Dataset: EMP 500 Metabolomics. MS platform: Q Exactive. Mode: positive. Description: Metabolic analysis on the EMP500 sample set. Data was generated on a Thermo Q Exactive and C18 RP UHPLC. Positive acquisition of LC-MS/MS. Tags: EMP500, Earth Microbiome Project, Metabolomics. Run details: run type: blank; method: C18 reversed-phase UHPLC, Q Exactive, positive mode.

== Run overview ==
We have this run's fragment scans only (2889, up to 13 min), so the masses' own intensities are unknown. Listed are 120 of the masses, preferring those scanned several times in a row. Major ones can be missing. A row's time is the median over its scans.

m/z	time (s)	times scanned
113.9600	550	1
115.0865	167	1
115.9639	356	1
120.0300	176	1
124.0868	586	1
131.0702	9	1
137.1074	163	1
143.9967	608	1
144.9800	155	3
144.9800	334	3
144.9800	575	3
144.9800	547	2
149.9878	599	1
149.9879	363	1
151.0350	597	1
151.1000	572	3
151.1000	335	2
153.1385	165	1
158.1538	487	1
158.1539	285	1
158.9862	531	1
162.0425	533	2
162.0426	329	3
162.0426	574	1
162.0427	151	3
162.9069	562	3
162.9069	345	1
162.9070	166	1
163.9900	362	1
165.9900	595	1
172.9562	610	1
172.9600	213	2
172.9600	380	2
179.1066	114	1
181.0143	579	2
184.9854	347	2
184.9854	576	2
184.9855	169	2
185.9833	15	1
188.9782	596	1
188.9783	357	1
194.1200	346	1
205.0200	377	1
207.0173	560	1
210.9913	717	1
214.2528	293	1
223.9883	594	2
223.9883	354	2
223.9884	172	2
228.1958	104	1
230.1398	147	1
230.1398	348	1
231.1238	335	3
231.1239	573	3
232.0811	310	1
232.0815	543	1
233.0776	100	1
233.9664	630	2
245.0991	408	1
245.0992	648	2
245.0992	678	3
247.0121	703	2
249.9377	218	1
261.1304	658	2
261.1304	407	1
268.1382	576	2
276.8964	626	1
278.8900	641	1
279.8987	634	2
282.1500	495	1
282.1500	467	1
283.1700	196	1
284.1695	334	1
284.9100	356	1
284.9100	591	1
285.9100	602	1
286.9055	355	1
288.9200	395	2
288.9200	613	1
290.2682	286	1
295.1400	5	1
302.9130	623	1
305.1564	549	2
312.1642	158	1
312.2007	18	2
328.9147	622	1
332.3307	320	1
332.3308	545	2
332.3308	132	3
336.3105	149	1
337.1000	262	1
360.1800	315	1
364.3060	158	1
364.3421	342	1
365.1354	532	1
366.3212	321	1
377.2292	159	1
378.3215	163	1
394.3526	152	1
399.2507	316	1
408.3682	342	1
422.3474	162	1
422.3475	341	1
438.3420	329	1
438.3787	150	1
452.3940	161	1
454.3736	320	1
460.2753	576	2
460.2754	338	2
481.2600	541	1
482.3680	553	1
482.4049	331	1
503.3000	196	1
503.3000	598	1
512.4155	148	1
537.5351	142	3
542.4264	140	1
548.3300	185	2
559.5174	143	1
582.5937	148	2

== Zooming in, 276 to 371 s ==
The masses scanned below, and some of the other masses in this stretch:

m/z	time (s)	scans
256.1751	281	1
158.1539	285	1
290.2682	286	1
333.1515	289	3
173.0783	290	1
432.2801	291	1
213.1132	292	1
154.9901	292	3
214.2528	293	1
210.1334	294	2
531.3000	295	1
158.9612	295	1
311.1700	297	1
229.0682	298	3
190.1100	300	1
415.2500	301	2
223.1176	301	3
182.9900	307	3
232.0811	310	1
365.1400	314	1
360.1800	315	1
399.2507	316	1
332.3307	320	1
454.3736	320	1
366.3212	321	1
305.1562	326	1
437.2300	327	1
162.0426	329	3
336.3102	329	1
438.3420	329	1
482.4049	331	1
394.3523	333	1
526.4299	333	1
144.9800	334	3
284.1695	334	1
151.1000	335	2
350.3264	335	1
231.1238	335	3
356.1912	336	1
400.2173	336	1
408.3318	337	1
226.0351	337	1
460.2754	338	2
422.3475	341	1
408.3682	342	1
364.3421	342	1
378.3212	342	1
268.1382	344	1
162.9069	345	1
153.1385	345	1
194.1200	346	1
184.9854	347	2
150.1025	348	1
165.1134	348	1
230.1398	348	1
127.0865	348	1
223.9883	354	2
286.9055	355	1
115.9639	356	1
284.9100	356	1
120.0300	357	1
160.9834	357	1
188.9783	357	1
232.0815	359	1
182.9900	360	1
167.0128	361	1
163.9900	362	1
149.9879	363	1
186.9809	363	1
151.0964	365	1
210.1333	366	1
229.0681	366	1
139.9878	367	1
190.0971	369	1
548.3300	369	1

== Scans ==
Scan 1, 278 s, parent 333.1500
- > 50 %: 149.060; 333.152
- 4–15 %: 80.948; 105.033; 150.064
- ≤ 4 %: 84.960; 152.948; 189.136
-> [M+Na]+ of C13H26O8; best candidate, uncertain: O=COCCOCCOCCOCCOCCOCCO. Estimated probability 0.58. Class: Carboxylic acids and derivatives. Another ion of the same compound would help confirm this.
Peak formulas, by exact mass:
333.152 C13H26NaO8+ (precursor)
149.060 C9H9O2+
105.033 C7H5O+

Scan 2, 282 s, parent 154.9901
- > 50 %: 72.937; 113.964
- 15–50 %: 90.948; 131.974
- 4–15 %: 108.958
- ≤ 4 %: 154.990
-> Reads as inorganic or metal-containing ion. Estimated probability 0.80.

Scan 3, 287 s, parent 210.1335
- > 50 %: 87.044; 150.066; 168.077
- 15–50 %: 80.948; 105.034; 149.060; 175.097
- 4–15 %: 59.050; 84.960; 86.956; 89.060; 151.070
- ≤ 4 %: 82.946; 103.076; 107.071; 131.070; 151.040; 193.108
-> Likely formula C8H16O5 ([M+NH4]+, ion C8H20NO5+). Much of the strong signal is not assigned to this ion.

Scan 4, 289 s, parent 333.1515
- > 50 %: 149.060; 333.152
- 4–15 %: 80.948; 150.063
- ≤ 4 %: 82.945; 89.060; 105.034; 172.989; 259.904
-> [M+Na]+ of C13H26O8; best candidate, uncertain: O=COCCOCCOCCOCCOCCOCCO. Estimated probability 0.66. Class: Carboxylic acids and derivatives. Another ion of the same compound would help confirm this.
Peak formulas, by exact mass:
333.152 C13H26NaO8+ (precursor)
149.060 C9H9O2+
105.034 C7H5O+

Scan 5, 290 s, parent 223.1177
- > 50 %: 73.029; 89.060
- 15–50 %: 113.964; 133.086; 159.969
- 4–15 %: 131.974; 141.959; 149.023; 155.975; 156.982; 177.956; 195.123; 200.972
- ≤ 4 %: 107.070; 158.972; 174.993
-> Likely 2-[2-[2-(2-hydroxyethoxy)ethoxy]ethoxy]ethyl formate, O=COCCOCCOCCOCCO (C9H18O6, [M+H]+). Estimated probability 0.71. Class: Carboxylic acids and derivatives. A better scan would help confirm this.
Candidates for C9H18O6 [M+H]+, with the chance of each:
2-[2-[2-(2-hydroxyethoxy)ethoxy]ethoxy]ethyl formate, O=COCCOCCOCCOCCO 71%
other 29%
Peak formulas, by exact mass:
195.123 C8H19O5+ (CO lost)
89.060 C4H9O2+ from *CCOCCO
73.029 C3H5O2+ (C6H14O4 lost)

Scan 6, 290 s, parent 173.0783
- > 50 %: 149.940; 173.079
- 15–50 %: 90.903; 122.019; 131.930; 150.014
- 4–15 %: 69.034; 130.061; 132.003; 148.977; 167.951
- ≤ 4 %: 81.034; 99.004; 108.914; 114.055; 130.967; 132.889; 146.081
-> Best ion formula, uncertain: C6H14NaO4+. Much of the strong signal is not assigned to this ion.

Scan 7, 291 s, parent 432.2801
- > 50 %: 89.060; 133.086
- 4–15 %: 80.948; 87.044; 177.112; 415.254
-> Likely Nonaethylene glycol, OCCOCCOCCOCCOCCOCCOCCOCCOCCO (C18H38O10, [M+NH4]+). Estimated probability 0.88. Class: Organooxygen compounds.
Candidates for C18H38O10 [M+NH4]+, with the chance of each:
Nonaethylene glycol, OCCOCCOCCOCCOCCOCCOCCOCCOCCO 88%
other 12%
Peak formulas, by exact mass:
415.254 C18H39O10+ (NH3 lost)
177.112 C8H17O4+ from *CCOCCOCCOCCO
89.060 C4H9O2+ from *CCOCCO
87.044 C4H7O2+

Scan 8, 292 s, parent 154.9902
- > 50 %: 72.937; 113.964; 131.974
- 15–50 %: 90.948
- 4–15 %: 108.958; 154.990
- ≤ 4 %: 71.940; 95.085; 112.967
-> Reads as inorganic or metal-containing ion. Estimated probability 0.80.

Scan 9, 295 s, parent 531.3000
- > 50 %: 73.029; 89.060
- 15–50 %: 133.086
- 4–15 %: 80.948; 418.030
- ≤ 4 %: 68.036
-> Best ion formula, uncertain: C23H47O13+. Estimated probability 0.70.
Candidates for C23H46O13 [M+H]+, with the chance of each:
O=C(O)CCOCCOCCOCCOCCOCCOCCOCCOCCOCCOCCO 11%
O=COCCOCCOCCOCCOCCOCCOCCOCCOCCOCCOCCO (in silico) 7%
COC(=O)COCCOCCOCCOCCOCCOCCOCCOCCOCCOCCO 6%
other 76%
Peak formulas, by exact mass:
89.060 C4H9O2+
73.029 C3H5O2+

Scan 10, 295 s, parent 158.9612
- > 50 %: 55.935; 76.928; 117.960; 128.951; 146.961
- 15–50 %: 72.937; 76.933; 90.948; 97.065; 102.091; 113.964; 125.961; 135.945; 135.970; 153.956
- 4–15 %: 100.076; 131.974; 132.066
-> Reads as inorganic or metal-containing ion. Estimated probability 0.80.

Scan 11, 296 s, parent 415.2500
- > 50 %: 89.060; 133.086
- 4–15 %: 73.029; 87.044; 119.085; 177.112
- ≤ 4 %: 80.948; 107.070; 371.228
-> Tentative formulas, best first: C22H39O5S+, score 0.39. Low-mass fragments fit 89.060 C4H9O2+, 87.044 C4H7O2+, 73.029 C3H5O2+.

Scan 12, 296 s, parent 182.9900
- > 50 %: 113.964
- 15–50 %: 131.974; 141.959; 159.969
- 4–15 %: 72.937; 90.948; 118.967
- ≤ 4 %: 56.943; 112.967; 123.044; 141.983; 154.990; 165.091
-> Reads as inorganic or metal-containing ion. Estimated probability 0.80.

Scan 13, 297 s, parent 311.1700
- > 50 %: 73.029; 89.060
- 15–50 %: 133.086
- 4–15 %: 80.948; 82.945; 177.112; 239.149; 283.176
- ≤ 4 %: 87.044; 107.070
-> Likely O=COCCOCCOCCOCCOCCOCCO (C13H26O8, [M+H]+). Estimated probability 0.71. Class: Carboxylic acids and derivatives.
Candidates for C13H26O8 [M+H]+, with the chance of each:
O=COCCOCCOCCOCCOCCOCCO 71%
O=C(O)CCOCCOCCOCCOCCOCCO 3%
other 26%
Peak formulas, by exact mass:
283.176 C12H27O7+ (CO lost)
239.149 C10H23O6+ (C3H4O2 lost)
177.112 C8H17O4+ from *CCOCCOCCOCCO
89.060 C4H9O2+ from *CCOCCO
73.029 C3H5O2+

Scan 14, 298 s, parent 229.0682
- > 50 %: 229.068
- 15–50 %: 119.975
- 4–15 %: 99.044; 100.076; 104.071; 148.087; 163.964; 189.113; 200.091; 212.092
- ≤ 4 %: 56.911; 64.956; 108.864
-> Low-mass fragments fit 148.087 C8H10N3+.

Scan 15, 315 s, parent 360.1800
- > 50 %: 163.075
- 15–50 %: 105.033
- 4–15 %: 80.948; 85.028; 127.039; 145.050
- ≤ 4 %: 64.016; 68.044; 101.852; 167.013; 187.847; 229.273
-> Best ion formula, uncertain: C20H26NO5+. Estimated probability 0.70.
Peak formulas, by exact mass:
163.075 C10H11O2+ (C10H15NO3 lost)
145.050 C6H9O4+
127.039 C6H7O3+
105.033 C7H5O+
85.028 C4H5O2+

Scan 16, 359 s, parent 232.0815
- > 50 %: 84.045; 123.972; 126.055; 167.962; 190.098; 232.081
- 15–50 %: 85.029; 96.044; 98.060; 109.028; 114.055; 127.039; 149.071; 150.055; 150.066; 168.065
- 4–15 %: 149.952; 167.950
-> Best ion formula, uncertain: C9H14NO6+. This spectrum alone may not be enough to confirm it. Estimated probability 0.60.
Peak formulas, by exact mass:
232.081 C9H14NO6+ (precursor)
168.065 C8H10NO3+ (CH2O2 + H2O lost)
150.055 C8H8NO2+
127.039 C6H7O3+ (C3H7NO3 lost)
126.055 C6H8NO2+ (C3H6O4 lost)
114.055 C5H8NO2+ (C4H6O4 lost)
109.028 C6H5O2+ (C3H9NO4 lost)
98.060 C5H8NO+ (C4H6O5 lost)
96.044 C5H6NO+ (C4H8O5 lost)
85.029 C4H5O2+ (C5H9NO4 lost)
84.045 C4H6NO+ (C5H8O5 lost)

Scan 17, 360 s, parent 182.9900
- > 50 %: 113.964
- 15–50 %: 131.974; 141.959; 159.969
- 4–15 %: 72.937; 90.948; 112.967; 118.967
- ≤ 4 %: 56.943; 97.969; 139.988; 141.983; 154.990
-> Reads as inorganic or metal-containing ion. Estimated probability 0.80.

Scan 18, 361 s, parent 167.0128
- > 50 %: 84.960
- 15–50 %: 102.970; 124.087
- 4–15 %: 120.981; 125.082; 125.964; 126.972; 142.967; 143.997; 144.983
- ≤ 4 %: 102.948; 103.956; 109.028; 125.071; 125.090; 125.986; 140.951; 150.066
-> Reads as inorganic or metal-containing ion. Estimated probability 0.80.

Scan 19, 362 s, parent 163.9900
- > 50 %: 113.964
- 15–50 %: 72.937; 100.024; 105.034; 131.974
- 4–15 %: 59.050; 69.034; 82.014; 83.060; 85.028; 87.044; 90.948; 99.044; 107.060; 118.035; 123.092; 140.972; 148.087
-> Reads as inorganic or metal-containing ion. Estimated probability 0.80.

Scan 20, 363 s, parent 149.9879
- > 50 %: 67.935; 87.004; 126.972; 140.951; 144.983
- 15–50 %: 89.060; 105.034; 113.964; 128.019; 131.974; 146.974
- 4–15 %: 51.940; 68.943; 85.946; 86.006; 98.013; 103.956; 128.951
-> Reads as inorganic or metal-containing ion. Estimated probability 0.80.

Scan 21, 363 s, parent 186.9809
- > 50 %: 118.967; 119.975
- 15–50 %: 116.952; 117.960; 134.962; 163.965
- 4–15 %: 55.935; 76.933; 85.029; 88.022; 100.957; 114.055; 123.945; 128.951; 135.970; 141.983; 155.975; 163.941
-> Reads as inorganic or metal-containing ion. Estimated probability 0.80.

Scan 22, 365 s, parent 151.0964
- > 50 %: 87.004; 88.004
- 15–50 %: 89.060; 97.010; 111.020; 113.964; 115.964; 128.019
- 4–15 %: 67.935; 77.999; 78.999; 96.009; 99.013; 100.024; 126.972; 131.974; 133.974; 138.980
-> The ion is C6H15O4+. Much of the strong signal is not assigned to this ion.

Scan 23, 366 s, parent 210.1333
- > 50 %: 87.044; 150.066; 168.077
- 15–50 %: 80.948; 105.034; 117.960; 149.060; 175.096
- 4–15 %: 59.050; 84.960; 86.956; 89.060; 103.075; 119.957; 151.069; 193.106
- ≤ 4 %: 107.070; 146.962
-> Likely formula C8H16O5 ([M+NH4]+, ion C8H20NO5+). Much of the strong signal is not assigned to this ion.

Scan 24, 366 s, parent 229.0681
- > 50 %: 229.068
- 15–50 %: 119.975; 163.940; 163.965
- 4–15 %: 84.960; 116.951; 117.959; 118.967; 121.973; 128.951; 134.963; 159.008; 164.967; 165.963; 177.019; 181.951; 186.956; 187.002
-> Reads as inorganic or metal-containing ion. Estimated probability 0.80.

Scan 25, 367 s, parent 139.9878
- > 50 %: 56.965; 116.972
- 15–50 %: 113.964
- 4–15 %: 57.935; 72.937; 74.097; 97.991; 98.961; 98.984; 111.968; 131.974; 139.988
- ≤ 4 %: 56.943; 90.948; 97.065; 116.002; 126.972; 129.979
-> Reads as inorganic or metal-containing ion. Estimated probability 0.80.

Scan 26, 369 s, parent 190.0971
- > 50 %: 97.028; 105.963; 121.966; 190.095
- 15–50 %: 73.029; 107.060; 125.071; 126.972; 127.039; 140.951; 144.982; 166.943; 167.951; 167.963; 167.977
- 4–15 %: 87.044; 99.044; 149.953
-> Low-mass fragments fit 107.060 C6H7N2+.

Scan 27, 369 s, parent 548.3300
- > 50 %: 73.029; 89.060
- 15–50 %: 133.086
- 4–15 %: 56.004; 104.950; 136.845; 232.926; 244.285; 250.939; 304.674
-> Likely formula C23H46O13 ([M+NH4]+, ion C23H50NO13+). Estimated probability 0.84. Class: Carboxylic acids and derivatives.
Candidates for C23H46O13 [M+NH4]+, with the chance of each:
O=COCCOCCOCCOCCOCCOCCOCCOCCOCCOCCOCCO (in silico) 20%
other 80%
Peak formulas, by exact mass:
89.060 C4H9O2+
73.029 C3H5O2+

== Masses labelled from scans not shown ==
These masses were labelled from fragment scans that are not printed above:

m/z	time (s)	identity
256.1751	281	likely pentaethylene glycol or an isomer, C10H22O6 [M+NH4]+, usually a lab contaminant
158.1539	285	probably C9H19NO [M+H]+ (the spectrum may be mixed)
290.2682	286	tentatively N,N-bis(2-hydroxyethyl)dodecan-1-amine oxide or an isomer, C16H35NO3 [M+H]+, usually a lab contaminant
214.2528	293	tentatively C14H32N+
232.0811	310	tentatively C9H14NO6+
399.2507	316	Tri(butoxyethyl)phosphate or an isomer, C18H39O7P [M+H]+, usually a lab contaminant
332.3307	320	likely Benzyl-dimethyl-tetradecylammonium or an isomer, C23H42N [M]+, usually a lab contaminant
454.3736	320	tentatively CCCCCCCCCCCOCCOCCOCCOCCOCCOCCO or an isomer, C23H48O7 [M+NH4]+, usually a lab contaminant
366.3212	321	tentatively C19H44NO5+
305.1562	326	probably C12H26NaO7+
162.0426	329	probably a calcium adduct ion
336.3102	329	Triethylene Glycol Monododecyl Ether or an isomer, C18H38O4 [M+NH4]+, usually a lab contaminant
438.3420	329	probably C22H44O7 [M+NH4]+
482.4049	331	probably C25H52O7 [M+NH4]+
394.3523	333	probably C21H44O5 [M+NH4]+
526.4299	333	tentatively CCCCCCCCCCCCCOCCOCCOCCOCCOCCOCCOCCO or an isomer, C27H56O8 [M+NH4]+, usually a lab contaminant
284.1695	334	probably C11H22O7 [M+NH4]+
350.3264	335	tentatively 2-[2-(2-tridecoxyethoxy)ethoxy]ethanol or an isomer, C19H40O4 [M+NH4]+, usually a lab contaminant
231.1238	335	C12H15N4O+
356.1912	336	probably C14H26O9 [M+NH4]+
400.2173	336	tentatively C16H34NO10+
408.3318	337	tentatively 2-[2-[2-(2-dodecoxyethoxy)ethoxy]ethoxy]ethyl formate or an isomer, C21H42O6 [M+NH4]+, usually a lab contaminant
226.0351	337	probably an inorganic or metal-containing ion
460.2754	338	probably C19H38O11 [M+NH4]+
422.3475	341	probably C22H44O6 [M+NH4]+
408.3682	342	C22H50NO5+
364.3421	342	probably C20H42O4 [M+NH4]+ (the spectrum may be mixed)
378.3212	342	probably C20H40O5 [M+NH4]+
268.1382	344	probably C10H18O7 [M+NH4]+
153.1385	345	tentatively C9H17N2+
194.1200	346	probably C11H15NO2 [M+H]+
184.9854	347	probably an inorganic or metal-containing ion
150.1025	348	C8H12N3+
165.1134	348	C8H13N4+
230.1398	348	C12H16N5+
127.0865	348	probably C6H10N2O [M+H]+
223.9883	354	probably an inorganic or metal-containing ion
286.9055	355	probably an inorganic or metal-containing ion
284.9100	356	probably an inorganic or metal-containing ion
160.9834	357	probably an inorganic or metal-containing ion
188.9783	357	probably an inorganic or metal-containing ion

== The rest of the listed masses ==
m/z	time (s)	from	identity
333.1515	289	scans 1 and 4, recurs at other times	tentatively O=COCCOCCOCCOCCOCCOCCO, C13H26O8 [M+Na]+, usually a lab contaminant (perhaps background, or a peak's tail)
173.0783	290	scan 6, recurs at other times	tentatively C6H14NaO4+ (the spectrum may be mixed) (perhaps background, or a peak's tail)
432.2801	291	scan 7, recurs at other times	likely Nonaethylene glycol, C18H38O10 [M+NH4]+, usually a lab contaminant (perhaps background, or a peak's tail)
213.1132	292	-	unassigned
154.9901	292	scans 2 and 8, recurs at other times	probably an inorganic or metal-containing ion (perhaps background, or a peak's tail)
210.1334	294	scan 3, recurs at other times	probably C8H16O5 [M+NH4]+ (the spectrum may be mixed) (perhaps background, or a peak's tail)
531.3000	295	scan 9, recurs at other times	tentatively C23H47O13+ (perhaps background, or a peak's tail)
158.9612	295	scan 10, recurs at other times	probably an inorganic or metal-containing ion (perhaps background, or a peak's tail)
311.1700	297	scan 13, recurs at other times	likely O=COCCOCCOCCOCCOCCOCCO, C13H26O8 [M+H]+, usually a lab contaminant (perhaps background, or a peak's tail)
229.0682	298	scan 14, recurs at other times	unassigned (perhaps background, or a peak's tail)
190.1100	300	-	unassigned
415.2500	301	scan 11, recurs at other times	unassigned (perhaps background, or a peak's tail)
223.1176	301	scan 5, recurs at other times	likely 2-[2-[2-(2-hydroxyethoxy)ethoxy]ethoxy]ethyl formate, C9H18O6 [M+H]+, usually a lab contaminant (perhaps background, or a peak's tail)
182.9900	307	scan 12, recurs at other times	probably an inorganic or metal-containing ion (perhaps background, or a peak's tail)
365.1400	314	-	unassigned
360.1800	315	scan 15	tentatively C20H26NO5+
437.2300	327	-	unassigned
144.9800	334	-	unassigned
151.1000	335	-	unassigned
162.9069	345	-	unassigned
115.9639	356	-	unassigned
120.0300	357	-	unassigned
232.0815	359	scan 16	tentatively C9H14NO6+
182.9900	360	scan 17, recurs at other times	probably an inorganic or metal-containing ion (perhaps background, or a peak's tail)
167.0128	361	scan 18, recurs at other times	probably an inorganic or metal-containing ion (perhaps background, or a peak's tail)
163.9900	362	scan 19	probably an inorganic or metal-containing ion
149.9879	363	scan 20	probably an inorganic or metal-containing ion
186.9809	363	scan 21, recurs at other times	probably an inorganic or metal-containing ion (perhaps background, or a peak's tail)
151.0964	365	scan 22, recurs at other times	probably C6H15O4+ (the spectrum may be mixed) (perhaps background, or a peak's tail)
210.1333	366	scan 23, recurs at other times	probably C8H16O5 [M+NH4]+ (the spectrum may be mixed) (perhaps background, or a peak's tail)
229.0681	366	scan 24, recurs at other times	probably an inorganic or metal-containing ion (perhaps background, or a peak's tail)
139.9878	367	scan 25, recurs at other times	probably an inorganic or metal-containing ion (perhaps background, or a peak's tail)
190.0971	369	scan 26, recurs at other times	unassigned (perhaps background, or a peak's tail)
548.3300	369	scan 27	probably C23H46O13 [M+NH4]+